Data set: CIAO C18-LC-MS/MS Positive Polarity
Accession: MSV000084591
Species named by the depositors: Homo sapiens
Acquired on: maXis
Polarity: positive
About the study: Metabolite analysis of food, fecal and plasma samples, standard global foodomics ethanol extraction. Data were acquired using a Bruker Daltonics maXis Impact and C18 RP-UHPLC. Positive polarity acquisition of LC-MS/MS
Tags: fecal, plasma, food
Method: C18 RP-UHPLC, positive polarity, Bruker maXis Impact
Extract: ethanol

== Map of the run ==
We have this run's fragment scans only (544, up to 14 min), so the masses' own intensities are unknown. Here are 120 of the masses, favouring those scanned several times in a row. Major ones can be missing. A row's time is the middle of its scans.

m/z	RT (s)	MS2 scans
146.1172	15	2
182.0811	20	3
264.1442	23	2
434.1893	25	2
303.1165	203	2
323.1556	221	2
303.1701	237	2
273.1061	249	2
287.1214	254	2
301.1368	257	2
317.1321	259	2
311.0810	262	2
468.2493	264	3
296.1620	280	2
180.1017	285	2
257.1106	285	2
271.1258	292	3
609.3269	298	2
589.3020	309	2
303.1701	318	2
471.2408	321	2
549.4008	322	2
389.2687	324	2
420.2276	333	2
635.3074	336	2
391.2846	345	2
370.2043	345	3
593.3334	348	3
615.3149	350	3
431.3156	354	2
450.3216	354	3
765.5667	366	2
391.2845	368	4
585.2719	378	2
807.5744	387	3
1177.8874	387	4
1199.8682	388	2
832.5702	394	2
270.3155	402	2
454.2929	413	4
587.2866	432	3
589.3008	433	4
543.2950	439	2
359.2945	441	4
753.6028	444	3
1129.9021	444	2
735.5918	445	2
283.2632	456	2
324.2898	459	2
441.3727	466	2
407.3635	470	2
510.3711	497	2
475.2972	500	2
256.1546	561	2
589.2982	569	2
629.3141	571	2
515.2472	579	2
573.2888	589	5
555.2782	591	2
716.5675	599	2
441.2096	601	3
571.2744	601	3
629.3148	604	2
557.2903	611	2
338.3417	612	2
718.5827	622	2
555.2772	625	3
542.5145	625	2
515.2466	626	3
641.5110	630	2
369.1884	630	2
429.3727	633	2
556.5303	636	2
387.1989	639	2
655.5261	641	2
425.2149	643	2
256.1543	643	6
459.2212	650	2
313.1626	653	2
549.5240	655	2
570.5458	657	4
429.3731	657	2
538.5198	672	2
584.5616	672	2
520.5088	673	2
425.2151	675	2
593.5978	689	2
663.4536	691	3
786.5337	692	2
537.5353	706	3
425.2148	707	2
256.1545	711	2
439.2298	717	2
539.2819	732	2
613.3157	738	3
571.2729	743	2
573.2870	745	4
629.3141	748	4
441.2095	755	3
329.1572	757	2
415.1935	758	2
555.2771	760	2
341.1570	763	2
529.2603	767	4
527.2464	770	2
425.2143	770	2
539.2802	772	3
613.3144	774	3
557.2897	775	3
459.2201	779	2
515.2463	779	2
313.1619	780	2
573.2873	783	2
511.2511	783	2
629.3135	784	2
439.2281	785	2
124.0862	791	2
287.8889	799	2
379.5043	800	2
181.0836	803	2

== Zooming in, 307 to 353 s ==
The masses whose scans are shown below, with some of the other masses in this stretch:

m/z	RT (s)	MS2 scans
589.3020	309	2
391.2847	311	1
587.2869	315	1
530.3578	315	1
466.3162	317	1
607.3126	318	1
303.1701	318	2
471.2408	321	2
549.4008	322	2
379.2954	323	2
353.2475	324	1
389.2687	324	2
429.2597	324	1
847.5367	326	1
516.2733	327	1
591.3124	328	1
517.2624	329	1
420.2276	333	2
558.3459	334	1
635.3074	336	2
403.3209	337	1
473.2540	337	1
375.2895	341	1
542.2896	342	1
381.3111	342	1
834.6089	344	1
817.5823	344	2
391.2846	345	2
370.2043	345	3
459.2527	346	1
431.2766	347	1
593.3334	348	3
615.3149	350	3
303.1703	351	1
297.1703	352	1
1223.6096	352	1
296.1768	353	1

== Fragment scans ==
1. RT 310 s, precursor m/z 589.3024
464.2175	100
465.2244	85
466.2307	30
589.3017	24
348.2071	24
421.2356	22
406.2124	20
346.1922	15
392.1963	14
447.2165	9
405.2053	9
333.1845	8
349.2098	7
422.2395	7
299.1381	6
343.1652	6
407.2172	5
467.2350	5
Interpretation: Ion C33H41N4O6+, likely [M+H]+ of C33H40N4O6; structure open.
Candidates for C33H40N4O6 [M+H]+, with the chance of each: CC=C1C(=CC2=NC(=Cc3[nH]c(CC4NC(=O)C(CC)=C4C)c(C)c3CCC(=O)O)C(CCC(=O)O)=C2C)NC(=O)C1C (in silico) (0.13) | something else (0.87)
Fragment ions: m/z 589.3017 C33H41N4O6+ precursor | m/z 465.2244 C26H31N3O5+• | m/z 464.2175 C26H30N3O5+ | m/z 447.2165 C28H31O5+ | m/z 421.2356 C27H33O4+ | m/z 406.2124 C24H28N3O3+ | m/z 405.2053 C26H29O4+ | m/z 392.1963 C23H26N3O3+ | m/z 348.2071 C22H26N3O+ | m/z 346.1922 C24H26O2+• | m/z 343.1652 C19H23N2O4+ | m/z 333.1845 C23H25O2+ | m/z 299.1381 C17H19N2O3+

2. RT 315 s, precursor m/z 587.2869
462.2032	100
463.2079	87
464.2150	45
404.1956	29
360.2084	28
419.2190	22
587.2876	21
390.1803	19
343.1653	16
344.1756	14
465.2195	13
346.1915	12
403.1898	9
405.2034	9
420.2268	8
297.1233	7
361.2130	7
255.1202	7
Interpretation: Ion C33H39N4O6+, likely [M+H]+ of C33H38N4O6; structure open.
Candidates for C33H38N4O6 [M+H]+, with the chance of each: C=CC1=C(C)C(=O)NC1=CC1=NC(=Cc2[nH]c(CC3NC(=O)C(CC)=C3C)c(C)c2CCC(=O)O)C(CCC(=O)O)=C1C (in silico) (0.12) | something else (0.88)
Fragment ions: m/z 587.2876 C33H39N4O6+ precursor | m/z 463.2079 C26H29N3O5+• | m/z 420.2268 C25H30N3O3+ | m/z 419.2190 C25H29N3O3+• | m/z 404.1956 C24H26N3O3+ | m/z 403.1898 C26H27O4+ | m/z 390.1803 C23H24N3O3+ | m/z 360.2084 C25H28O2+• | m/z 346.1915 C22H24N3O+ | m/z 344.1756 C22H22N3O+ | m/z 343.1653 C19H23N2O4+ | m/z 297.1233 C17H17N2O3+

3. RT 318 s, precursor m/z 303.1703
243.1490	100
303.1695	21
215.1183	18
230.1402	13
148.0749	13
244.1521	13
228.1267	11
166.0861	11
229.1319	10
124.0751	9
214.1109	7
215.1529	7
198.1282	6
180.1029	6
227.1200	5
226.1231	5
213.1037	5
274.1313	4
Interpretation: Tentatively CCC1=C(C)C(=O)NC1=Cc1[nH]c(C)c(CCC(=O)O)c1C or a related isomer (C17H22N2O3, [M+H]+).
Candidates for C17H22N2O3 [M+H]+, with the chance of each: CCC1=C(C)C(=O)NC1=Cc1[nH]c(C)c(CCC(=O)O)c1C (0.20) | CCC1=C(CC)C(=Cc2[nH]cc(CCC(=O)O)c2C)NC1=O (0.04) | CCC1=C(C)C(=O)NC1=Cc1cc(C)c(CCCC(=O)O)[nH]1 (0.03) | something else (0.73)
Fragment ions: m/z 303.1695 C17H23N2O3+ precursor | m/z 243.1490 C15H19N2O+ | m/z 230.1402 C14H18N2O+• | m/z 226.1231 C15H16NO+ | m/z 215.1529 C14H19N2+ | m/z 215.1183 C13H15N2O+ | m/z 198.1282 C14H16N+ | m/z 166.0861 C9H12NO2+ | m/z 148.0749 C9H10NO+ | m/z 124.0751 C7H10NO+

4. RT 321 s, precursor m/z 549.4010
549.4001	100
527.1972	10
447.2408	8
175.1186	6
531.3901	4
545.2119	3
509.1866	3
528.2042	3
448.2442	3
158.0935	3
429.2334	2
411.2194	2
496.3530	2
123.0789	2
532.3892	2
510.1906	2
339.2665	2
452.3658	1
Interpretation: Ion formula C30H53N4O5+; adduct and structure open.

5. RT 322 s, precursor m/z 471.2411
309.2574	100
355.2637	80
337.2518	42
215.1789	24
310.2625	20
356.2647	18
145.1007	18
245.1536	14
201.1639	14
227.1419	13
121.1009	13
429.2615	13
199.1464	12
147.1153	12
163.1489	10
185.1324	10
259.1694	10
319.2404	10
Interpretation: Ion C24H39O7S+, likely [M+H]+ of C24H38O7S; structure open.

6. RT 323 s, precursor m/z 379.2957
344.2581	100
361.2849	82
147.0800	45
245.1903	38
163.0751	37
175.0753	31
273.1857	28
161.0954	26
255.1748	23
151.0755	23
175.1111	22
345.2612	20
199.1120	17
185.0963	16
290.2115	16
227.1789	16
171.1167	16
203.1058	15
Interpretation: Best ion formula, uncertain: C22H39N2O3+.
Fragment ions: m/z 361.2849 C22H37N2O2+ | m/z 344.2581 C22H34NO2+ | m/z 290.2115 C18H28NO2+ | m/z 245.1903 C17H25O+ | m/z 203.1058 C13H15O2+ | m/z 199.1120 C14H15O+ | m/z 185.0963 C13H13O+ | m/z 175.1111 C12H15O+ | m/z 175.0753 C11H11O2+ | m/z 171.1167 C13H15+ | m/z 163.0751 C10H11O2+ | m/z 161.0954 C11H13O+ | m/z 151.0755 C9H11O2+ | m/z 147.0800 C10H11O+

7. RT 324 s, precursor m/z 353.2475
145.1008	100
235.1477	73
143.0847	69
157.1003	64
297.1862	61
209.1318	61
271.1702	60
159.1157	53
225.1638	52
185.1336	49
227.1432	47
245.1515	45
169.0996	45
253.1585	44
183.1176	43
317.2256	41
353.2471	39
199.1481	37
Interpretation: Ion formula C24H33O2+; adduct and structure open.
Fragment ions: m/z 353.2471 C24H33O2+ precursor | m/z 317.2256 C24H29+ | m/z 253.1585 C18H21O+ | m/z 235.1477 C18H19+ | m/z 227.1432 C16H19O+ | m/z 225.1638 C17H21+ | m/z 209.1318 C16H17+ | m/z 199.1481 C15H19+ | m/z 159.1157 C12H15+ | m/z 157.1003 C12H13+ | m/z 145.1008 C11H13+ | m/z 143.0847 C11H11+

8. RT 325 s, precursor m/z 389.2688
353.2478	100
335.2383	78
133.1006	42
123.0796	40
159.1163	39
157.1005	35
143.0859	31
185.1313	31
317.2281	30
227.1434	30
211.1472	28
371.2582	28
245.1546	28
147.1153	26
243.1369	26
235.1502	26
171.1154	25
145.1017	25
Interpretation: Ion C24H37O4+, likely [M+H]+ of C24H36O4; structure open.
Fragment ions: m/z 371.2582 C24H35O3+ | m/z 353.2478 C24H33O2+ | m/z 243.1369 C16H19O2+ | m/z 227.1434 C16H19O+ | m/z 211.1472 C16H19+ | m/z 185.1313 C14H17+ | m/z 159.1163 C12H15+ | m/z 157.1005 C12H13+ | m/z 145.1017 C11H13+ | m/z 143.0859 C11H11+ | m/z 133.1006 C10H13+

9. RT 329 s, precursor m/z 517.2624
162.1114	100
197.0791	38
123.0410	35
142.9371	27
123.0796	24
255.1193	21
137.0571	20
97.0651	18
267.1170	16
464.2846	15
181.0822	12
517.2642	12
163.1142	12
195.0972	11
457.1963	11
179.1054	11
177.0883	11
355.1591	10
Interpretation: By mass alone: 97.0651 C6H9O+. Formula: undetermined. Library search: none.

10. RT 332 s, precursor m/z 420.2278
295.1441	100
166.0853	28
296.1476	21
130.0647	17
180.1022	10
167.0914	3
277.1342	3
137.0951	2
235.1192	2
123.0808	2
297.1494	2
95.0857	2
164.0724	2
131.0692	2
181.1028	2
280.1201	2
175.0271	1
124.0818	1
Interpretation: Best ion formula, uncertain: C25H30N3O3+.
Fragment ions: m/z 295.1441 C18H19N2O2+ | m/z 180.1022 C10H14NO2+ | m/z 166.0853 C9H12NO2+ | m/z 130.0647 C9H8N+

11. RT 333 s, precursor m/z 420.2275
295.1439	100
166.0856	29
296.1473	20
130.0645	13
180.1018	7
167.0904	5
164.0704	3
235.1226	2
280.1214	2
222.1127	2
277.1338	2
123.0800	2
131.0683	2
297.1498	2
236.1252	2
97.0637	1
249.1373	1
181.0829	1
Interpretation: Best ion formula, uncertain: C25H30N3O3+.
Fragment ions: m/z 295.1439 C18H19N2O2+ | m/z 180.1018 C10H14NO2+ | m/z 166.0856 C9H12NO2+ | m/z 130.0645 C9H8N+

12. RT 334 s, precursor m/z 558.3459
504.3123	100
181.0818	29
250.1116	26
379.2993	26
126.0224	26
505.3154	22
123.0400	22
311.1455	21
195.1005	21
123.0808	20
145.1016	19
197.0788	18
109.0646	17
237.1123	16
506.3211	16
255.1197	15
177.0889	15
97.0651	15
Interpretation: Best ion formula, uncertain: C29H52NO7S+.
Candidates for C29H51NO7S [M+H]+, with the chance of each: CC(CCCC(C)C1CCC2C3C(O)CC4CC(O)CCC4(C)C3CC(O)C12C)C(=O)NCCS(=O)(=O)O (0.34) | CC(C)C(CS(=O)(=O)O)NC(=O)CCC(C)C1CCC2C3C(O)CC4CC(O)CCC4(C)C3CC(O)C12C (0.08) | CCC1C(O)C2C(CC(O)C3(C)C(C(C)CCC(=O)NC(C)CS(=O)(=O)O)CCC23)C2(C)CCC(O)CC12 (0.05) | something else (0.53)
Fragment ions: m/z 504.3123 C29H46NO4S+ | m/z 379.2993 C27H39O+ | m/z 145.1016 C11H13+ | m/z 126.0224 C2H8NO3S+ | m/z 109.0646 C7H9O+ | m/z 97.0651 C6H9O+

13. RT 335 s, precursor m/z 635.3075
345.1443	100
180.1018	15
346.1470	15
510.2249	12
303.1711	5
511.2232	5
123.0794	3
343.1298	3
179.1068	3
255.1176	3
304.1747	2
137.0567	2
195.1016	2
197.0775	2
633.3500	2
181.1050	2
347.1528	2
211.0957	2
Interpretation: Ion C34H43N4O8+, likely [M+H]+ of C34H42N4O8; structure open.
Fragment ions: m/z 511.2232 C31H31N2O5+ | m/z 510.2249 C32H32NO5+ | m/z 345.1443 C18H21N2O5+ | m/z 180.1018 C10H14NO2+

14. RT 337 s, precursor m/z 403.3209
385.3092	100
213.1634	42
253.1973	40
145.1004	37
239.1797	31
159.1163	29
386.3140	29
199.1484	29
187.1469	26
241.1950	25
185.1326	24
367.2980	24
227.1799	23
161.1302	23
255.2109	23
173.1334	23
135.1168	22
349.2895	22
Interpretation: Level 2: C26H46O5 | [M+H-2H2O]+ | CC(CCC(O)CCO)C1CCC2C3C(O)CC4CC(O)CCC4(C)C3CC(O)C12C.
Fragment ions: m/z 385.3092 C26H41O2+ | m/z 367.2980 C26H39O+ | m/z 349.2895 C26H37+ | m/z 255.2109 C19H27+ | m/z 241.1950 C18H25+ | m/z 227.1799 C17H23+ | m/z 213.1634 C16H21+ | m/z 199.1484 C15H19+ | m/z 187.1469 C14H19+ | m/z 185.1326 C14H17+ | m/z 159.1163 C12H15+ | m/z 145.1004 C11H13+ | m/z 135.1168 C10H15+

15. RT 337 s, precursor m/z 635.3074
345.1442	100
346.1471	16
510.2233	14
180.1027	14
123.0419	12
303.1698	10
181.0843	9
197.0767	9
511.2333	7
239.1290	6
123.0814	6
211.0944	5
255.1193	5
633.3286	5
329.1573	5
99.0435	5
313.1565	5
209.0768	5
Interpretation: Ion C34H43N4O8+, likely [M+H]+ of C34H42N4O8; structure open. Class: Tetrapyrroles and derivatives. This scan alone may not settle the call.
Fragment ions: m/z 511.2333 C29H35O8+ | m/z 510.2233 C27H32N3O7+ | m/z 345.1442 C18H21N2O5+ | m/z 303.1698 C17H23N2O3+ | m/z 239.1290 C14H15N4+ | m/z 99.0435 C5H7O2+

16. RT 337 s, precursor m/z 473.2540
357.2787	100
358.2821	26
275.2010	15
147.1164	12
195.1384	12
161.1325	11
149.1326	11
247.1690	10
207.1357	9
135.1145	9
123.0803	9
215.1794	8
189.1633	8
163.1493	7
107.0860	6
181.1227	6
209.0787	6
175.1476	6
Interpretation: By mass alone: 161.1325 C12H17+, 149.1326 C11H17+, 147.1164 C11H15+. Formula: undetermined. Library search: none.

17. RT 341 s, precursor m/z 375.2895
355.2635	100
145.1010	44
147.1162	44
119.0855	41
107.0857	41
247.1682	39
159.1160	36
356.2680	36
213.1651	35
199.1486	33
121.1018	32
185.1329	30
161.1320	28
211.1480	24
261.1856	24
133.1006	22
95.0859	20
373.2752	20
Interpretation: Level 3: related to the [M+H-2H2O]+ ion of 1,3,12-Trihydroxycholan-24-oic acid, CC(CCC(=O)O)C1CCC2C3CCC4CC(O)CC(O)C4(C)C3CC(O)C12C, with +H2 (+2.0157 Da). Ion formula C24H39O3+. Likely change: two more hydrogens (a reduced form). Treat the relationship as a lead only.
Fragment ions: m/z 247.1682 C16H23O2+ | m/z 199.1486 C15H19+ | m/z 185.1329 C14H17+ | m/z 161.1320 C12H17+ | m/z 159.1160 C12H15+ | m/z 147.1162 C11H15+ | m/z 145.1010 C11H13+ | m/z 133.1006 C10H13+ | m/z 119.0855 C9H11+ | m/z 107.0857 C8H11+ | m/z 95.0859 C7H11+

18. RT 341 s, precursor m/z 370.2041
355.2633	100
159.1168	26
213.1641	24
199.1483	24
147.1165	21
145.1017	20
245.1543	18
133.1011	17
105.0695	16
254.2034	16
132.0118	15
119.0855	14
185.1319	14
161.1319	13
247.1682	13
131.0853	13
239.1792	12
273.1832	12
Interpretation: Best ion formula, uncertain: C19H32NO4S+. This scan alone may not settle the call.
Fragment ions: m/z 247.1682 C16H23O2+ | m/z 239.1792 C18H23+ | m/z 213.1641 C16H21+ | m/z 199.1483 C15H19+ | m/z 185.1319 C14H17+ | m/z 161.1319 C12H17+ | m/z 159.1168 C12H15+ | m/z 147.1165 C11H15+ | m/z 145.1017 C11H13+ | m/z 133.1011 C10H13+ | m/z 132.0118 C4H6NO2S+ | m/z 131.0853 C10H11+ | m/z 119.0855 C9H11+ | m/z 105.0695 C8H9+

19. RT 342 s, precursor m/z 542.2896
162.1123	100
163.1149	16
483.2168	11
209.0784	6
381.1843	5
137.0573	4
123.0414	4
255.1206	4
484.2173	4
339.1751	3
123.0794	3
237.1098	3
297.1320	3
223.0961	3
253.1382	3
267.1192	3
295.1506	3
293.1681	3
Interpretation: By mass alone: 162.1123 C7H16NO3+. Candidate ion formulas, none certain: C26H44N3O7S+, score 0.19. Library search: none.

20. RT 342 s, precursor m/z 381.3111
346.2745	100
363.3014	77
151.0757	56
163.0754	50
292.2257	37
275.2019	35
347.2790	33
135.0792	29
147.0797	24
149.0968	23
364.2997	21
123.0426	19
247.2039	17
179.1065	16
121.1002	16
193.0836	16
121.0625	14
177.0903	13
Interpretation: Best ion formula, uncertain: C22H41N2O3+.
Fragment ions: m/z 346.2745 C22H36NO2+ | m/z 292.2257 C18H30NO2+ | m/z 179.1065 C11H15O2+ | m/z 177.0903 C11H13O2+ | m/z 163.0754 C10H11O2+ | m/z 151.0757 C9H11O2+ | m/z 149.0968 C10H13O+ | m/z 147.0797 C10H11O+ | m/z 135.0792 C9H11O+

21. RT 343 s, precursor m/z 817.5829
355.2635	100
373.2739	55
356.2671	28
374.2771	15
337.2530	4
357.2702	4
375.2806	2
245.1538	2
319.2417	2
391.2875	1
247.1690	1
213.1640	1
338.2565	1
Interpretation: Ion formula C48H81O10+; adduct and structure open. Class: Steroids and steroid derivatives.
Fragment ions: m/z 373.2739 C24H37O3+ | m/z 355.2635 C24H35O2+ | m/z 337.2530 C24H33O+

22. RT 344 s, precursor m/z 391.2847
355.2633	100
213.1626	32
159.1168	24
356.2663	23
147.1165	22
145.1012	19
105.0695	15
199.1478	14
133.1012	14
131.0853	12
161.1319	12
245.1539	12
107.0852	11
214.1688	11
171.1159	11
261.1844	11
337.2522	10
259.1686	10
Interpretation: cholic acid, C24H40O5, [M+H-H2O]+, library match (level 2). SMILES CC(CCC(=O)O)C1CCC2C3C(O)CC4CC(O)CCC4(C)C3CC(O)C12C Ambiguous: CC(CCC(=O)O)C1CCC2(O)C3C(O)CC4CC(O)CCC4(C)C3CCC12C fits too.
Fragment ions: m/z 355.2633 C24H35O2+ | m/z 337.2522 C24H33O+ | m/z 261.1844 C17H25O2+ | m/z 259.1686 C17H23O2+ | m/z 245.1539 C16H21O2+ | m/z 213.1626 C16H21+ | m/z 199.1478 C15H19+ | m/z 171.1159 C13H15+ | m/z 161.1319 C12H17+ | m/z 159.1168 C12H15+ | m/z 147.1165 C11H15+ | m/z 145.1012 C11H13+ | m/z 133.1012 C10H13+ | m/z 131.0853 C10H11+ | m/z 107.0852 C8H11+ | m/z 105.0695 C8H9+

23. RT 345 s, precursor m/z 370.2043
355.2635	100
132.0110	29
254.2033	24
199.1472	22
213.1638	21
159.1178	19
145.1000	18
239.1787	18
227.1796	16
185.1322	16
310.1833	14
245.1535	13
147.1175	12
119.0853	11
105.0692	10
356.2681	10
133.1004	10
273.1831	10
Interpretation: Best ion formula, uncertain: C19H32NO4S+. This scan alone may not settle the call.
Fragment ions: m/z 310.1833 C17H28NO2S+ | m/z 245.1535 C16H21O2+ | m/z 239.1787 C18H23+ | m/z 227.1796 C17H23+ | m/z 213.1638 C16H21+ | m/z 199.1472 C15H19+ | m/z 185.1322 C14H17+ | m/z 147.1175 C11H15+ | m/z 145.1000 C11H13+ | m/z 133.1004 C10H13+ | m/z 132.0110 C4H6NO2S+ | m/z 119.0853 C9H11+ | m/z 105.0692 C8H9+

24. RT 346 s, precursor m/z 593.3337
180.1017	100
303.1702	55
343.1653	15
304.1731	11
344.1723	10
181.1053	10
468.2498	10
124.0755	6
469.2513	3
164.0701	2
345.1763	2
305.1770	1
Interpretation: Tentatively Urobilinogen, CCC1=C(C)C(Cc2[nH]c(Cc3[nH]c(CC4NC(=O)C(C)=C4CC)c(C)c3CCC(=O)O)c(CCC(=O)O)c2C)NC1=O (C33H44N4O6, [M+H]+).
Candidates for C33H44N4O6 [M+H]+, with the chance of each: Urobilinogen, CCC1=C(C)C(Cc2[nH]c(Cc3[nH]c(CC4NC(=O)C(C)=C4CC)c(C)c3CCC(=O)O)c(CCC(=O)O)c2C)NC1=O (0.69) | CCC1=C(C)C(Cc2[nH]c(Cc3[nH]c(CC4NC(=O)C(CC)=C4C)c(C)c3CCC(=O)O)c(CCC(=O)O)c2C)NC1=O (0.06) | something else (0.25)
Fragment ions: m/z 344.1723 C19H24N2O4+• | m/z 343.1653 C19H23N2O4+ | m/z 303.1702 C17H23N2O3+ | m/z 180.1017 C10H14NO2+ | m/z 124.0755 C7H10NO+

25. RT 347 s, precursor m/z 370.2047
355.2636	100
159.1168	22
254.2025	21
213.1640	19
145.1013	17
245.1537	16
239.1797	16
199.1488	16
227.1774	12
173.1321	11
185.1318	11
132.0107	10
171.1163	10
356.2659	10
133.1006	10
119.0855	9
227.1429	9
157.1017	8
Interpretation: Best ion formula, uncertain: C19H32NO4S+. This scan alone may not settle the call.
Fragment ions: m/z 245.1537 C16H21O2+ | m/z 239.1797 C18H23+ | m/z 227.1429 C16H19O+ | m/z 213.1640 C16H21+ | m/z 199.1488 C15H19+ | m/z 185.1318 C14H17+ | m/z 173.1321 C13H17+ | m/z 171.1163 C13H15+ | m/z 159.1168 C12H15+ | m/z 157.1017 C12H13+ | m/z 145.1013 C11H13+ | m/z 133.1006 C10H13+ | m/z 132.0107 C4H6NO2S+ | m/z 119.0855 C9H11+

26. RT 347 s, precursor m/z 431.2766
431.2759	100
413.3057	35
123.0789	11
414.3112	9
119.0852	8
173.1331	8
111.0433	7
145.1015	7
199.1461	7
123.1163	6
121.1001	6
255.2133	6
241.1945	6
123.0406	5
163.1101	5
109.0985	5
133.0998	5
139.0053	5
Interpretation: Best ion formula, uncertain: C24H40NaO5+.

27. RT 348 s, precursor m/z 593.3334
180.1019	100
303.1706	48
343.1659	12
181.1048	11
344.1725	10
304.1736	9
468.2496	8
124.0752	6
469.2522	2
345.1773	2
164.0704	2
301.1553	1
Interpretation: Tentatively Urobilinogen, CCC1=C(C)C(Cc2[nH]c(Cc3[nH]c(CC4NC(=O)C(C)=C4CC)c(C)c3CCC(=O)O)c(CCC(=O)O)c2C)NC1=O (C33H44N4O6, [M+H]+).
Candidates for C33H44N4O6 [M+H]+, with the chance of each: Urobilinogen, CCC1=C(C)C(Cc2[nH]c(Cc3[nH]c(CC4NC(=O)C(C)=C4CC)c(C)c3CCC(=O)O)c(CCC(=O)O)c2C)NC1=O (0.65) | CCC1=C(C)C(Cc2[nH]c(Cc3[nH]c(CC4NC(=O)C(CC)=C4C)c(C)c3CCC(=O)O)c(CCC(=O)O)c2C)NC1=O (0.06) | something else (0.29)
Fragment ions: m/z 468.2496 C26H34N3O5+ | m/z 344.1725 C19H24N2O4+• | m/z 343.1659 C19H23N2O4+ | m/z 303.1706 C17H23N2O3+ | m/z 180.1019 C10H14NO2+ | m/z 124.0752 C7H10NO+

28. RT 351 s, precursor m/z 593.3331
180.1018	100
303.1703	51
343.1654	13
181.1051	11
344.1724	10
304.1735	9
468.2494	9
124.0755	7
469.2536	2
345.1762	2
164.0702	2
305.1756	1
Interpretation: Tentatively Urobilinogen, CCC1=C(C)C(Cc2[nH]c(Cc3[nH]c(CC4NC(=O)C(C)=C4CC)c(C)c3CCC(=O)O)c(CCC(=O)O)c2C)NC1=O (C33H44N4O6, [M+H]+). Class: Tetrapyrroles and derivatives.
Candidates for C33H44N4O6 [M+H]+, with the chance of each: Urobilinogen, CCC1=C(C)C(Cc2[nH]c(Cc3[nH]c(CC4NC(=O)C(C)=C4CC)c(C)c3CCC(=O)O)c(CCC(=O)O)c2C)NC1=O (0.69) | CCC1=C(C)C(Cc2[nH]c(Cc3[nH]c(CC4NC(=O)C(CC)=C4C)c(C)c3CCC(=O)O)c(CCC(=O)O)c2C)NC1=O (0.06) | something else (0.25)
Fragment ions: m/z 468.2494 C26H34N3O5+ | m/z 343.1654 C19H23N2O4+ | m/z 303.1703 C17H23N2O3+ | m/z 180.1018 C10H14NO2+ | m/z 124.0755 C7H10NO+

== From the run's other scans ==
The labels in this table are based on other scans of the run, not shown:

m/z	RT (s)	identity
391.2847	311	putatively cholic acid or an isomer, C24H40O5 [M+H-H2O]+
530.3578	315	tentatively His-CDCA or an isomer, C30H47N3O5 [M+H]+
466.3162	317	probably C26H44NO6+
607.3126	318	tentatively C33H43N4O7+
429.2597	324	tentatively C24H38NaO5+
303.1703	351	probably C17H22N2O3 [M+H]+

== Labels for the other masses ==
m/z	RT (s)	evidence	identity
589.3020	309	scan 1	probably C33H40N4O6 [M+H]+
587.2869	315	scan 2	probably C33H38N4O6 [M+H]+
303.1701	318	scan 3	tentatively CCC1=C(C)C(=O)NC1=Cc1[nH]c(C)c(CCC(=O)O)c1C or an isomer, C17H22N2O3 [M+H]+
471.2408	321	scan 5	probably C24H38O7S [M+H]+
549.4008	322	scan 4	probably C30H53N4O5+
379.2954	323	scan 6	tentatively C22H39N2O3+
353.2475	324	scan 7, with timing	probably [M+H-2H2O]+ of the molecule that gives 389.2687 (C24H36O4)
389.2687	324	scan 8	probably C24H36O4 [M+H]+
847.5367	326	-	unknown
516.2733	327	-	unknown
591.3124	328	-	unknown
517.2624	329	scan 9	unknown
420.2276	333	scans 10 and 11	tentatively C25H30N3O3+
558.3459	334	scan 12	tentatively C29H52NO7S+
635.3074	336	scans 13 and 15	probably C34H42N4O8 [M+H]+
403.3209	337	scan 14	putatively CC(CCC(O)CCO)C1CCC2C3C(O)CC4CC(O)CCC4(C)C3CC(O)C12C, C26H46O5 [M+H-2H2O]+
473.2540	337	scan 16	unknown
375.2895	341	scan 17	C24H39O3+
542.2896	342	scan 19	unknown
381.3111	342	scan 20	tentatively C22H41N2O3+
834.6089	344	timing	probably [2M+NH4]+ of the molecule that gives 391.2846 (putatively cholic acid or an isomer)
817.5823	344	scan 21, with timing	probably [2M+H]+ of the molecule that gives 391.2846 (putatively cholic acid or an isomer)
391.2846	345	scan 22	putatively cholic acid or an isomer, C24H40O5 [M+H-H2O]+
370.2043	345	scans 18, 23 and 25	tentatively C19H32NO4S+
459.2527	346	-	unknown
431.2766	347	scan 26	tentatively C24H40NaO5+
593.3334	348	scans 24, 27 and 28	tentatively Urobilinogen, C33H44N4O6 [M+H]+
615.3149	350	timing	probably [M+Na]+ of the molecule that gives 593.3334 (tentatively Urobilinogen)
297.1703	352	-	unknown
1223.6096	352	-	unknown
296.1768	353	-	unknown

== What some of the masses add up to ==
- At 324 s, 2 masses probably come from one molecule, C24H36O4: 389.2687 [M+H]+ and 353.2475 [M+H-2H2O]+.
- At 345 s, 3 masses probably come from one molecule, putatively cholic acid or an isomer (C24H40O5): 391.2846 [M+H-H2O]+, 817.5823 [2M+H]+ and 834.6089 [2M+NH4]+.
- At 348 s, 2 masses probably come from one molecule, tentatively Urobilinogen (C33H44N4O6): 593.3334 [M+H]+ and 615.3149 [M+Na]+.